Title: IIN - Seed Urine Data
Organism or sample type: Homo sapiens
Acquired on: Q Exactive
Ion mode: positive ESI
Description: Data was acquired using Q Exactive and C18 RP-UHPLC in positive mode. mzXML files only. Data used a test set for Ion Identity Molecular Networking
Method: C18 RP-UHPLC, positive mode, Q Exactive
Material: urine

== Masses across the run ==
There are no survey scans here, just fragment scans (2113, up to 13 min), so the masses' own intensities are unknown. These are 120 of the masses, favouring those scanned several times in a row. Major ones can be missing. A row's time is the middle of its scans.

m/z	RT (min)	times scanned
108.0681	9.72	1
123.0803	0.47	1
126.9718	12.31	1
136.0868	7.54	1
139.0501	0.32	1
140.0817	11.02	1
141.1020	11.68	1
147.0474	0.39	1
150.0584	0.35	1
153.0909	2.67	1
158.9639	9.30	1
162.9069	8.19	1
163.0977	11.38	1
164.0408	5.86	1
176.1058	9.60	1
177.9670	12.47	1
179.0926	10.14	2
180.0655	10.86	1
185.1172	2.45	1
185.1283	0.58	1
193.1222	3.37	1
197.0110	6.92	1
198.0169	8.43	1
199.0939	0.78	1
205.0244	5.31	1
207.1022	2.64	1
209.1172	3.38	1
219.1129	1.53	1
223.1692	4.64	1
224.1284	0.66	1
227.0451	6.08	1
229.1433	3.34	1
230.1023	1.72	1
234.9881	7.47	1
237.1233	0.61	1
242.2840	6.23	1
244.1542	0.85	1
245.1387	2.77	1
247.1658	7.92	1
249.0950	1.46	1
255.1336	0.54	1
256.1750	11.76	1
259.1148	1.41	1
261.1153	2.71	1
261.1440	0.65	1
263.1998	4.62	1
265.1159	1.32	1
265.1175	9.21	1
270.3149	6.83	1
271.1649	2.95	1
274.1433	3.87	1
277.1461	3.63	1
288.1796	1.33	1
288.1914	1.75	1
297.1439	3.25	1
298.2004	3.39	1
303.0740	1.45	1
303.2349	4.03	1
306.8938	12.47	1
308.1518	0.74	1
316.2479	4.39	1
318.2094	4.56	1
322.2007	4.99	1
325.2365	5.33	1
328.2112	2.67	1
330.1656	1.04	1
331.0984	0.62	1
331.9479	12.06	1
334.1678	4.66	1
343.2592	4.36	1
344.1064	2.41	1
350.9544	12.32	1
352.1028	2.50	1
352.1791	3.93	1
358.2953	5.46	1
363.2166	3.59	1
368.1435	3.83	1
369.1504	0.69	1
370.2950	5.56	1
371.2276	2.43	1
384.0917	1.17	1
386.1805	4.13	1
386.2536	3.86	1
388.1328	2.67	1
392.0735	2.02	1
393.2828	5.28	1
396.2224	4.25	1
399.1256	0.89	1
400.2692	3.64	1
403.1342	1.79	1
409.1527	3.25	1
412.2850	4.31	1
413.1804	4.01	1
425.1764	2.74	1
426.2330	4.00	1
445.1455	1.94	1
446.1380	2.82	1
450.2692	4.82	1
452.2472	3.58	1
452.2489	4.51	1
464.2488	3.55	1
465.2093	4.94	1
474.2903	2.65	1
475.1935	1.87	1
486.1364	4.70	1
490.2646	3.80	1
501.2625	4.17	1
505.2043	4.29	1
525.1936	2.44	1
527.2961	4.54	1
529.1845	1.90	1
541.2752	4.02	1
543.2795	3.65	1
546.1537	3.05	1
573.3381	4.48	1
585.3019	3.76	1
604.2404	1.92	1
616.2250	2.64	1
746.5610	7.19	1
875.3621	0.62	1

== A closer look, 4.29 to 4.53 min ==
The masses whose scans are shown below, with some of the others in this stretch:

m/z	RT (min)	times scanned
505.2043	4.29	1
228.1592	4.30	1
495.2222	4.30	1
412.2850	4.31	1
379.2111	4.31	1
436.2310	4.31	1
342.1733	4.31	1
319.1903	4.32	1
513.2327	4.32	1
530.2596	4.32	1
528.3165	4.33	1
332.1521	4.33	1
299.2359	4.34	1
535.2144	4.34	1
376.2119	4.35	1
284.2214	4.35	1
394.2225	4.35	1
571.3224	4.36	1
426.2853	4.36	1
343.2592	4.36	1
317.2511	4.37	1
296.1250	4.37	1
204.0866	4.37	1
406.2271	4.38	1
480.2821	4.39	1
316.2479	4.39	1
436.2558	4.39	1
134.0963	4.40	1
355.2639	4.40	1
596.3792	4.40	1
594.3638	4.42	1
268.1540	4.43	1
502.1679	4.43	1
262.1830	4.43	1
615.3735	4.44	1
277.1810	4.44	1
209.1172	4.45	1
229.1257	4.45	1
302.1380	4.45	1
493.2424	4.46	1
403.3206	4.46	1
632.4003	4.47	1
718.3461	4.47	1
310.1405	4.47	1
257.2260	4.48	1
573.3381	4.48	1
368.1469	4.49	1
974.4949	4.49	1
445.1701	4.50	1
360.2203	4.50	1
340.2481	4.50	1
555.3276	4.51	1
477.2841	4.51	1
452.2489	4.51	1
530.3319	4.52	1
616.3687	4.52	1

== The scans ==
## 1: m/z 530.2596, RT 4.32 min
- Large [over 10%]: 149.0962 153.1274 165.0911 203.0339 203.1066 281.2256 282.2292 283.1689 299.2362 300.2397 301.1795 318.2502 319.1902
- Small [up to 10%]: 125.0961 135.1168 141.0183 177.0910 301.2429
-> C25H40NO11+; most likely C25H36O11 as [M+NH4]+. No structure assigned. (p = 0.97).
Peak formulas, by exact mass: 319.1902 C19H27O4+; 301.1795 C19H25O3+; 299.2362 C21H31O+; 283.1689 C19H23O2+; 281.2256 C21H29+; 203.1066 C13H15O2+; 203.0339 C11H7O4+; 177.0910 C11H13O2+; 165.0911 C10H13O2+; 153.1274 C10H17O+; 149.0962 C10H13O+; 141.0183 C6H5O4+; 135.1168 C10H15+; 125.0961 C8H13O+

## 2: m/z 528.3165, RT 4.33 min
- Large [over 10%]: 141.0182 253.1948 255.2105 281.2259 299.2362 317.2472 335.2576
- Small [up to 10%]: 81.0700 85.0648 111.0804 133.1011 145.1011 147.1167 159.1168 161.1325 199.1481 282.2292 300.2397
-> C27H46NO9+; most likely C27H42O9 as [M+NH4]+. No structure assigned. (p = 0.99).
Peak formulas, by exact mass: 335.2576 C21H35O3+; 317.2472 C21H33O2+; 299.2362 C21H31O+; 281.2259 C21H29+; 255.2105 C19H27+; 253.1948 C19H25+; 199.1481 C15H19+; 161.1325 C12H17+; 159.1168 C12H15+; 147.1167 C11H15+; 145.1011 C11H13+; 141.0182 C6H5O4+; 133.1011 C10H13+; 111.0804 C7H11O+; 85.0648 C5H9O+; 81.0700 C6H9+

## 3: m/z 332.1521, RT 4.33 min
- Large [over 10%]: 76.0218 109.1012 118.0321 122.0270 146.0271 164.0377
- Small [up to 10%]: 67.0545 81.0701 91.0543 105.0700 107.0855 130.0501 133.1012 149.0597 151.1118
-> C15H26NO5S+; most likely C15H25NO5S as [M+H]+. No structure assigned. (p = 0.90).
Peak formulas, by exact mass: 164.0377 C5H10NO3S+; 146.0271 C5H8NO2S+; 133.1012 C10H13+; 122.0270 C3H8NO2S+; 118.0321 C4H8NOS+; 109.1012 C8H13+; 107.0855 C8H11+; 76.0218 C2H6NS+

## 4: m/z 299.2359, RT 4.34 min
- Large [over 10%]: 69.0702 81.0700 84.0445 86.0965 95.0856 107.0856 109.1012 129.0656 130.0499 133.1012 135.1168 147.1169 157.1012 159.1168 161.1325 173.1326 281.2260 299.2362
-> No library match. No confident formula. Mass differences fit H2O to 281.2260. Small ions: 173.1326 C13H17+, 161.1325 C12H17+, 159.1168 C12H15+, 157.1012 C12H13+, 147.1169 C11H15+, 135.1168 C10H15+, 133.1012 C10H13+, 109.1012 C8H13+, 107.0856 C8H11+, 95.0856 C7H11+, 86.0965 C5H12N+, 84.0445 C4H6NO+, 81.0700 C6H9+, 69.0702 C5H9+. Possible markers: 86.0965 (leucine or isoleucine immonium), 84.0445 (glutamate or glutamine fragment).

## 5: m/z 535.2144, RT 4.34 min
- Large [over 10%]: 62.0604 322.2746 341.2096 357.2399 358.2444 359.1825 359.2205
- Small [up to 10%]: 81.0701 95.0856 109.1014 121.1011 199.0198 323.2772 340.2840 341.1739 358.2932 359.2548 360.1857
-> Comes out with scan 1, and the two masses fit one molecule, C25H36O11, as [M+NH4]+ there and [M+Na]+ here. That would make the ion C25H36NaO11+.
Peak formulas, by exact mass: 359.1825 C19H28NaO5+; 357.2399 C21H34NaO3+; 95.0856 C7H11+; 81.0701 C6H9+

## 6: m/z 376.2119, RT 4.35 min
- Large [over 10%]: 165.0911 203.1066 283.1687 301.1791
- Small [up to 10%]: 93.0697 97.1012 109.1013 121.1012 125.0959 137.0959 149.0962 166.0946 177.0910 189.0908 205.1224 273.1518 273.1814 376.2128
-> Composition C21H30NO5+; not identified further. (p = 0.96).
Peak formulas, by exact mass: 376.2128 C21H30NO5+ (precursor); 301.1791 C19H25O3+ (loss of C2H5NO2); 283.1687 C19H23O2+ (loss of C2H7NO3); 205.1224 C13H17O2+; 203.1066 C13H15O2+; 189.0908 C12H13O2+; 177.0910 C11H13O2+; 165.0911 C10H13O2+; 149.0962 C10H13O+; 137.0959 C9H13O+; 125.0959 C8H13O+; 93.0697 C7H9+

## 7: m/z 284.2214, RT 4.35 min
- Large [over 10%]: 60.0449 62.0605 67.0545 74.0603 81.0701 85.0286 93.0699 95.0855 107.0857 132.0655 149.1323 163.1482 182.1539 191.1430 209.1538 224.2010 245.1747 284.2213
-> Best ion formula, uncertain: C16H30NO3+. Another ion of the same compound would help confirm this. (p = 0.68).
Peak formulas, by exact mass: 284.2213 C16H30NO3+ (precursor); 224.2010 C14H26NO+ (loss of C2H4O2); 209.1538 C13H21O2+ (loss of C3H9NO); 191.1430 C13H19O+; 182.1539 C11H20NO+; 163.1482 C12H19+; 149.1323 C11H17+; 132.0655 C5H10NO3+; 107.0857 C8H11+; 95.0855 C7H11+; 93.0699 C7H9+; 85.0286 C4H5O2+; 81.0701 C6H9+; 74.0603 C3H8NO+; 67.0545 C5H7+; 62.0605 C2H8NO+; 60.0449 C2H6NO+

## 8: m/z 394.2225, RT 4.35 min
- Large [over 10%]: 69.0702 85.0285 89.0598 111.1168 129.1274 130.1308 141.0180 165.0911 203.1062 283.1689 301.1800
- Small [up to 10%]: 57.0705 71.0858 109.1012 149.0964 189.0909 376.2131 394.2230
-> Composition C21H32NO6+; not identified further. (p = 0.95).
Peak formulas, by exact mass: 394.2230 C21H32NO6+ (precursor); 376.2131 C21H30NO5+ (loss of H2O); 301.1800 C19H25O3+ (loss of C2H7NO3); 283.1689 C19H23O2+; 203.1062 C13H15O2+; 189.0909 C12H13O2+; 165.0911 C10H13O2+; 149.0964 C10H13O+; 141.0180 C6H5O4+; 129.1274 C8H17O+; 111.1168 C8H15+; 109.1012 C8H13+; 85.0285 C4H5O2+; 71.0858 C5H11+; 69.0702 C5H9+; 57.0705 C4H9+

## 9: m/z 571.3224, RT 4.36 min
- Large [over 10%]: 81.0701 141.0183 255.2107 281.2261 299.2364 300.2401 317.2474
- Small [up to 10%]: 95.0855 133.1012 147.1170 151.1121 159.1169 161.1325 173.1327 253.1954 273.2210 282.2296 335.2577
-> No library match. Tentative formulas, best first: C28H47N2O10+, score 0.40. Small ions: 173.1327 C13H17+, 161.1325 C12H17+, 159.1169 C12H15+, 151.1121 C10H15O+, 147.1170 C11H15+, 133.1012 C10H13+, 95.0855 C7H11+, 81.0701 C6H9+.

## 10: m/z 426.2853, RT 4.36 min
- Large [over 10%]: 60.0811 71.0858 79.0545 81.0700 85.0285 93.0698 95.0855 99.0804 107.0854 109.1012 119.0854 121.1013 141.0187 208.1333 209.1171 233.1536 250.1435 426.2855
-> A weak lead: CAR 16:3;O2, C23H39NO6, [M+H]+. (p = 0.71).
Peak formulas, by exact mass: 426.2855 C23H40NO6+ (precursor); 250.1435 C14H20NO3+; 233.1536 C15H21O2+; 209.1171 C12H17O3+; 208.1333 C12H18NO2+; 141.0187 C6H5O4+; 121.1013 C9H13+; 119.0854 C9H11+; 109.1012 C8H13+; 107.0854 C8H11+; 99.0804 C6H11O+; 95.0855 C7H11+; 93.0698 C7H9+; 85.0285 C4H5O2+; 81.0700 C6H9+; 79.0545 C6H7+; 71.0858 C5H11+; 60.0811 C3H10N+

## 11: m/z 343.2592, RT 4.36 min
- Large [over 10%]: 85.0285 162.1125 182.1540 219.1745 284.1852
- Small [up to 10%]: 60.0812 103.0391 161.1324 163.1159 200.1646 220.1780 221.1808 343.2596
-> Best ion formula, uncertain: C18H35N2O4+. (p = 0.51).
Peak formulas, by exact mass: 343.2596 C18H35N2O4+ (precursor); 284.1852 C15H26NO4+ (loss of C3H9N); 219.1745 C15H23O+; 200.1646 C11H22NO2+; 182.1540 C11H20NO+; 162.1125 C7H16NO3+; 85.0285 C4H5O2+

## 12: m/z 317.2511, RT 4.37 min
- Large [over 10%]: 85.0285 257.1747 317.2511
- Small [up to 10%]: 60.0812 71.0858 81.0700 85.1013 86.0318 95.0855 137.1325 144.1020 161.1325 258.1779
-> Composition C17H34NO4+; not identified further. (p = 0.94) Class: Fatty Acyls. What was isolated is the M+1 isotope of that ion.

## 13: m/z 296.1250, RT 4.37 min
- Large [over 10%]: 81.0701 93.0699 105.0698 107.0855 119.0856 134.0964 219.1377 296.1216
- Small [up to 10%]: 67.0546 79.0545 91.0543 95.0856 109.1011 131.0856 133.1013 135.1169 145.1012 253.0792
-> [M+H]+ of C16H16F3NO; best candidate, uncertain: Norfluoxetine, NCCC(Oc1ccc(C(F)(F)F)cc1)c1ccccc1. (p = 0.58). Class: Benzene and substituted derivatives.
Peak formulas, by exact mass: 145.1012 C11H13+; 135.1169 C10H15+; 134.0964 C9H12N+; 133.1013 C10H13+; 131.0856 C10H11+; 119.0856 C9H11+; 109.1011 C8H13+; 107.0855 C8H11+; 105.0698 C8H9+; 95.0856 C7H11+; 93.0699 C7H9+; 91.0543 C7H7+; 81.0701 C6H9+; 67.0546 C5H7+
Ranked candidates for C16H16F3NO [M+H]+: Norfluoxetine, NCCC(Oc1ccc(C(F)(F)F)cc1)c1ccccc1 (58%); NCCC(Oc1cccc(C(F)(F)F)c1)c1ccccc1 (in silico) (3%); other (39%)

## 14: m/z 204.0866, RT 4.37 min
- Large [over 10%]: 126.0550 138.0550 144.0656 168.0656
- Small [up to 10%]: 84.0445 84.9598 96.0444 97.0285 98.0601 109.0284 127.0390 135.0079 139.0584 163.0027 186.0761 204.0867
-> Composition C8H14NO5+; not identified further. (p = 1.00). Class: Organooxygen compounds.
Peak formulas, by exact mass: 204.0867 C8H14NO5+ (precursor); 186.0761 C8H12NO4+ (loss of H2O); 168.0656 C8H10NO3+ (loss of 2 H2O); 144.0656 C6H10NO3+ (loss of C2H4O2); 138.0550 C7H8NO2+; 126.0550 C6H8NO2+ (loss of C2H6O3); 98.0601 C5H8NO+; 96.0444 C5H6NO+; 84.0445 C4H6NO+

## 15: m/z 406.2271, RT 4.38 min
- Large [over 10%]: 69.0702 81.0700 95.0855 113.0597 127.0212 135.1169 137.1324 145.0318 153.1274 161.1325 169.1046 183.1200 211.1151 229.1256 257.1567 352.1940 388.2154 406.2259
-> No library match. No confident formula. Small ions: 161.1325 C12H17+, 153.1274 C10H17O+, 137.1324 C10H17+, 135.1169 C10H15+, 113.0597 C6H9O2+, 95.0855 C7H11+, 81.0700 C6H9+, 69.0702 C5H9+.

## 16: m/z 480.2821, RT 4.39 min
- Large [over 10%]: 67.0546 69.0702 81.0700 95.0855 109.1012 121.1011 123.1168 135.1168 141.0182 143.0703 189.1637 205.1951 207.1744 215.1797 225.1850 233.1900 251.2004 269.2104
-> Best ion formula, uncertain: C22H42NO10+. This scan alone may not settle the call. (p = 0.68).
Peak formulas, by exact mass: 269.2104 C16H29O3+; 251.2004 C16H27O2+; 233.1900 C16H25O+; 225.1850 C14H25O2+; 215.1797 C16H23+; 207.1744 C14H23O+; 205.1951 C15H25+; 189.1637 C14H21+; 143.0703 C7H11O3+; 141.0182 C6H5O4+; 135.1168 C10H15+; 123.1168 C9H15+; 121.1011 C9H13+; 109.1012 C8H13+; 95.0855 C7H11+; 81.0700 C6H9+; 69.0702 C5H9+; 67.0546 C5H7+

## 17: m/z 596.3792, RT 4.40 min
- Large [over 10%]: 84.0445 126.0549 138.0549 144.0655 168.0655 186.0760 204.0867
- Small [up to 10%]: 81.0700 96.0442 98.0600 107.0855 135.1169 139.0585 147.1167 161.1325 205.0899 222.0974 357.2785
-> Tentatively CC(=O)NC1C(OC2CC3C4CCC(C(C)CCC(=O)O)C4(C)CCC3C3(C)CCC(O)CC23)OC(CO)C(O)C1O or a related isomer (C32H53NO9, [M+H]+). (p = 0.52). Class: Steroids and steroid derivatives.
Peak formulas, by exact mass: 204.0867 C8H14NO5+; 186.0760 C8H12NO4+; 168.0655 C8H10NO3+; 144.0655 C6H10NO3+; 138.0549 C7H8NO2+; 126.0549 C6H8NO2+; 98.0600 C5H8NO+; 84.0445 C4H6NO+
Ranked candidates for C32H53NO9 [M+H]+: CC(=O)NC1C(OC2CC3C4CCC(C(C)CCC(=O)O)C4(C)CCC3C3(C)CCC(O)CC23)OC(CO)C(O)C1O (11%); CC(=O)NC1C(OC2CCC3(C)C(C2)CC(O)C2C3CCC3(C)C(C(C)CCC(=O)O)CCC23)OC(CO)C(O)C1O (8%); CC(=O)NC1C(OC2CC3CC(O)CCC3(C)C3CCC4(C)C(C(C)CCC(=O)O)CCC4C23)OC(CO)C(O)C1O (5%); CC(=O)NC1C(OC2CCC3(C)C(CCC4C3CC(O)C3(C)C(C(C)CCC(=O)O)CCC43)C2)OC(CO)C(O)C1O (5%); CC(=O)NC1C(OC2CCC3(C)C(C2)C(O)CC2C4CCC(C(C)CCC(=O)O)C4(C)CCC23)OC(CO)C(O)C1O (4%); other (67%)

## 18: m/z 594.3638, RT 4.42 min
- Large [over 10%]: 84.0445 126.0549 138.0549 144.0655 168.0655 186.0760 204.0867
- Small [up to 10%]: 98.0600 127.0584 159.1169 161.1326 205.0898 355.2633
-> Tentatively CC(=O)NC1C(OC2C=C3CC(O)CCC3(C)C3CCC4(C)C(C(C)CCC(=O)O)CCC4C23)OC(CO)C(O)C1O or a related isomer (C32H51NO9, [M+H]+). (p = 0.51). Class: Steroids and steroid derivatives.
Peak formulas, by exact mass: 355.2633 C24H35O2+; 204.0867 C8H14NO5+; 186.0760 C8H12NO4+; 168.0655 C8H10NO3+; 144.0655 C6H10NO3+; 138.0549 C7H8NO2+; 126.0549 C6H8NO2+; 84.0445 C4H6NO+
Ranked candidates: CC(=O)NC1C(OC2C=C3CC(O)CCC3(C)C3CCC4(C)C(C(C)CCC(=O)O)CCC4C23)OC(CO)C(O)C1O as [M+H]+ (34%); CC(=O)NC1C(OC2CCC3(C)C(C2)C(O)C(O)C2C4CCC(C(C)CCC(=O)O)C4(C)CCC23)OC(CO)C(O)C1O as [M+H-H2O]+ (8%); other (58%)

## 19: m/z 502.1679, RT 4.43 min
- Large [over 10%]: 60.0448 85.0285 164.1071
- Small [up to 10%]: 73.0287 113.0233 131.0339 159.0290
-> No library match. Tentative formulas, best first: C23H29NNaO10+, score 0.52; C20H28N3O12+, score 0.10. If right, neutral C23H29NO10, [M+Na]+. If C23H29NNaO10+: assigned product ions: 164.1071 C10H14NO+, 131.0339 C5H7O4+, 113.0233 C5H5O3+, 85.0285 C4H5O2+, 60.0448 C2H6NO+.

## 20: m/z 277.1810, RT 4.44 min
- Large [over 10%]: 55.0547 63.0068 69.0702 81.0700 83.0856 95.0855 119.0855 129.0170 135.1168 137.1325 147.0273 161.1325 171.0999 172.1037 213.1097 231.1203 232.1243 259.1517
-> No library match. No confident formula. Small ions: 161.1325 C12H17+, 137.1325 C10H17+, 135.1168 C10H15+, 119.0855 C9H11+, 95.0855 C7H11+, 83.0856 C6H11+, 81.0700 C6H9+, 69.0702 C5H9+, 55.0547 C4H7+.

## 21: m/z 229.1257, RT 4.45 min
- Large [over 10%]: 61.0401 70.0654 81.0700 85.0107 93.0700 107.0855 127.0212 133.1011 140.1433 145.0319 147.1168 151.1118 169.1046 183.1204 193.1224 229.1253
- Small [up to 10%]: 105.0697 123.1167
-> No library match. No confident formula. Mass differences fit CH2O2 to 183.1204, C2H4O2 to 169.1046. Small ions: 151.1118 C10H15O+, 123.1167 C9H15+, 107.0855 C8H11+, 93.0700 C7H9+, 81.0700 C6H9+, 70.0654 C4H8N+.

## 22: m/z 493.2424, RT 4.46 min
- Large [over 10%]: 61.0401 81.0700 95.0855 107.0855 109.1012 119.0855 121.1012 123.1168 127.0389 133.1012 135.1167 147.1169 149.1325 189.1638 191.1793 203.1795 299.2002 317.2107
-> Best ion formula, uncertain: C26H37O9+. (p = 0.56).
Peak formulas, by exact mass: 317.2107 C20H29O3+; 299.2002 C20H27O2+; 203.1795 C15H23+; 191.1793 C14H23+; 189.1638 C14H21+; 149.1325 C11H17+; 147.1169 C11H15+; 135.1167 C10H15+; 133.1012 C10H13+; 127.0389 C6H7O3+; 123.1168 C9H15+; 121.1012 C9H13+; 119.0855 C9H11+; 109.1012 C8H13+; 107.0855 C8H11+; 95.0855 C7H11+; 81.0700 C6H9+

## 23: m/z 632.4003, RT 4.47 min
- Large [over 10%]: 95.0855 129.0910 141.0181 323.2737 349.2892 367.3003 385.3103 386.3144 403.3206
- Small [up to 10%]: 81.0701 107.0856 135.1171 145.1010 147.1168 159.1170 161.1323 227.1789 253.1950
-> C32H58NO11+; most likely C32H54O11 as [M+NH4]+. No structure assigned.

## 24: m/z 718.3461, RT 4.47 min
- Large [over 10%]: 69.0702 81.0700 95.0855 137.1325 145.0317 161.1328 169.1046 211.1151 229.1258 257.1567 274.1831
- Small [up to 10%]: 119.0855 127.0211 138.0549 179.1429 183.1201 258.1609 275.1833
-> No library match. Tentative formulas, best first: C34H56NO13S+, score 0.56. If C34H56NO13S+: assigned product ions: 274.1831 C14H28NO2S+, 257.1567 C14H25O2S+, 229.1258 C12H21O2S+, 211.1151 C12H19OS+, 179.1429 C12H19O+, 169.1046 C10H17S+, 161.1328 C12H17+, 145.0317 C6H9O2S+, 137.1325 C10H17+, 127.0211 C6H7OS+, 119.0855 C9H11+, 95.0855 C7H11+, 81.0700 C6H9+, 69.0702 C5H9+.

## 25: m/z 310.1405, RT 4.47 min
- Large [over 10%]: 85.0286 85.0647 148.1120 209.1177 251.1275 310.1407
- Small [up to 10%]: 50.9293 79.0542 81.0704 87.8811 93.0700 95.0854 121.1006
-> Best ion formula, uncertain: C17H21NNaO3+. Another ion of the same compound would help confirm this. (p = 0.52).
Peak formulas, by exact mass: 310.1407 C17H21NNaO3+ (precursor); 251.1275 C15H18NNaO+•; 209.1177 C12H17O3+; 148.1120 C10H14N+; 121.1006 C9H13+; 95.0854 C7H11+; 93.0700 C7H9+; 85.0647 C5H9O+; 85.0286 C4H5O2+; 81.0704 C6H9+; 79.0542 C6H7+

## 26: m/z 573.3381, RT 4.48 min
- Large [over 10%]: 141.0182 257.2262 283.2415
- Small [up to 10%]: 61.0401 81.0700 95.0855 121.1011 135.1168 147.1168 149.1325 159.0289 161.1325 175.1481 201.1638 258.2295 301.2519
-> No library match. Tentative formulas, best first: C28H49N2O10+, score 0.42. Small ions: 161.1325 C12H17+, 147.1168 C11H15+.

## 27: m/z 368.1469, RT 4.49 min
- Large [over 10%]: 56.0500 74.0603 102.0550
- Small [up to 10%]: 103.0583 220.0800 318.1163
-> Likely CN(CCC(Oc1ccc(C(F)(F)F)cc1)c1ccccc1)CC(=O)O or a close isomer (C19H20F3NO3, [M+H]+). (p = 0.72). Class: Carboxylic acids and derivatives.
Peak formulas, by exact mass: 102.0550 C4H8NO2+; 74.0603 C3H8NO+; 56.0500 C3H6N+
Ranked candidates for C19H20F3NO3 [M+H]+: CN(CCC(Oc1ccc(C(F)(F)F)cc1)c1ccccc1)CC(=O)O (41%); CC(NCCC(Oc1ccc(C(F)(F)F)cc1)c1ccccc1)C(=O)O (in silico) (7%); other (52%)

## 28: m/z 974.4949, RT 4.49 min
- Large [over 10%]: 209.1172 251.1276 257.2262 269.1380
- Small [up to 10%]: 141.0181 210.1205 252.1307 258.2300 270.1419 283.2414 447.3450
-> Best ion formula, uncertain: C47H76NO20+. (p = 0.51).
Peak formulas, by exact mass: 269.1380 C14H21O5+; 257.2262 C19H29+; 251.1276 C14H19O4+; 209.1172 C12H17O3+

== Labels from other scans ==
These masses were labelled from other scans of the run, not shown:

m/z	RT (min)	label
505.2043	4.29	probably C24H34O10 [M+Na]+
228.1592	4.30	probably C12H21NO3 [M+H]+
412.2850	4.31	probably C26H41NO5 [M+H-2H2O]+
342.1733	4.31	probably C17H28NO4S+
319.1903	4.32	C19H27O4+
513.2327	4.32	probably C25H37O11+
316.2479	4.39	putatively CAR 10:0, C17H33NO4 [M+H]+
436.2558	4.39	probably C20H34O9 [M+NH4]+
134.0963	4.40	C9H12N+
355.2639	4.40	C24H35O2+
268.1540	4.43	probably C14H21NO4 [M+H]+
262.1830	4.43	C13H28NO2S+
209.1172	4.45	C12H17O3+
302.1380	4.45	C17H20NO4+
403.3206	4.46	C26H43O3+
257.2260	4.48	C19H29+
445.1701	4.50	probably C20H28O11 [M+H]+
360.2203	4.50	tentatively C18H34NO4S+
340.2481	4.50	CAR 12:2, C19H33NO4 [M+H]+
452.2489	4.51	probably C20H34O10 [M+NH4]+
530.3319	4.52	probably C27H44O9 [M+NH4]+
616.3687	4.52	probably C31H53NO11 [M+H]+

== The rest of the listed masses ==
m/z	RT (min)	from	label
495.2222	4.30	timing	probably [M+H-H2O]+ of the molecule that gives 530.2596 (C25H36O11)
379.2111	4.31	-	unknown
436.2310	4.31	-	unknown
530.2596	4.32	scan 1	probably C25H36O11 [M+NH4]+
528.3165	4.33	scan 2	probably C27H42O9 [M+NH4]+
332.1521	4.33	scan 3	probably C15H25NO5S [M+H]+
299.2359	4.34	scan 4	unknown
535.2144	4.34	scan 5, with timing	probably [M+Na]+ of the molecule that gives 530.2596 (C25H36O11)
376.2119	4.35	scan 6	C21H30NO5+
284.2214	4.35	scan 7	tentatively C16H30NO3+
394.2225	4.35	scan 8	C21H32NO6+
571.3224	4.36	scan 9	unknown
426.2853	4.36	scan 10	tentatively CAR 16:3;O2, C23H39NO6 [M+H]+
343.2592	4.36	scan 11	tentatively C18H35N2O4+
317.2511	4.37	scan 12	perhaps an isotope peak of C17H34NO4+
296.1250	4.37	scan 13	tentatively Norfluoxetine, C16H16F3NO [M+H]+
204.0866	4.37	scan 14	C8H14NO5+
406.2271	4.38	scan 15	unknown
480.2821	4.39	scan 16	tentatively C22H42NO10+
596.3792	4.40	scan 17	tentatively CC(=O)NC1C(OC2CC3C4CCC(C(C)CCC(=O)O)C4(C)CCC3C3(C)CCC(O)CC23)OC(CO)C(O)C1O or an isomer, C32H53NO9 [M+H]+
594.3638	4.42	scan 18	tentatively CC(=O)NC1C(OC2C=C3CC(O)CCC3(C)C3CCC4(C)C(C(C)CCC(=O)O)CCC4C23)OC(CO)C(O)C1O or an isomer, C32H51NO9 [M+H]+
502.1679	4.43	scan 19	unknown
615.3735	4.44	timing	probably [M+H]+ of the molecule that gives 632.4003 (C32H54O11)
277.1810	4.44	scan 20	unknown
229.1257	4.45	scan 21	unknown
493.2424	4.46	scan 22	tentatively C26H37O9+
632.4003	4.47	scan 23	probably C32H54O11 [M+NH4]+
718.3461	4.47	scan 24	unknown
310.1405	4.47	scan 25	tentatively C17H21NNaO3+
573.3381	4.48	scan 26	unknown
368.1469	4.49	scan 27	likely CN(CCC(Oc1ccc(C(F)(F)F)cc1)c1ccccc1)CC(=O)O or an isomer, C19H20F3NO3 [M+H]+
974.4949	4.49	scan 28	tentatively C47H76NO20+
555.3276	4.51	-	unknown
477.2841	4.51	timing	probably [M+H-2H2O]+ of the molecule that gives 530.3319 (C27H44O9)

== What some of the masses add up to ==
- At 4.32 min, 3 masses probably come from one molecule, C25H36O11: 530.2596 [M+NH4]+, 535.2144 [M+Na]+ and 495.2222 [M+H-H2O]+.
- At 4.47 min, 2 masses probably come from one molecule, C32H54O11: 632.4003 [M+NH4]+ and 615.3735 [M+H]+.
- At 4.52 min, 2 masses probably come from one molecule, C27H44O9: 530.3319 [M+NH4]+ and 477.2841 [M+H-2H2O]+.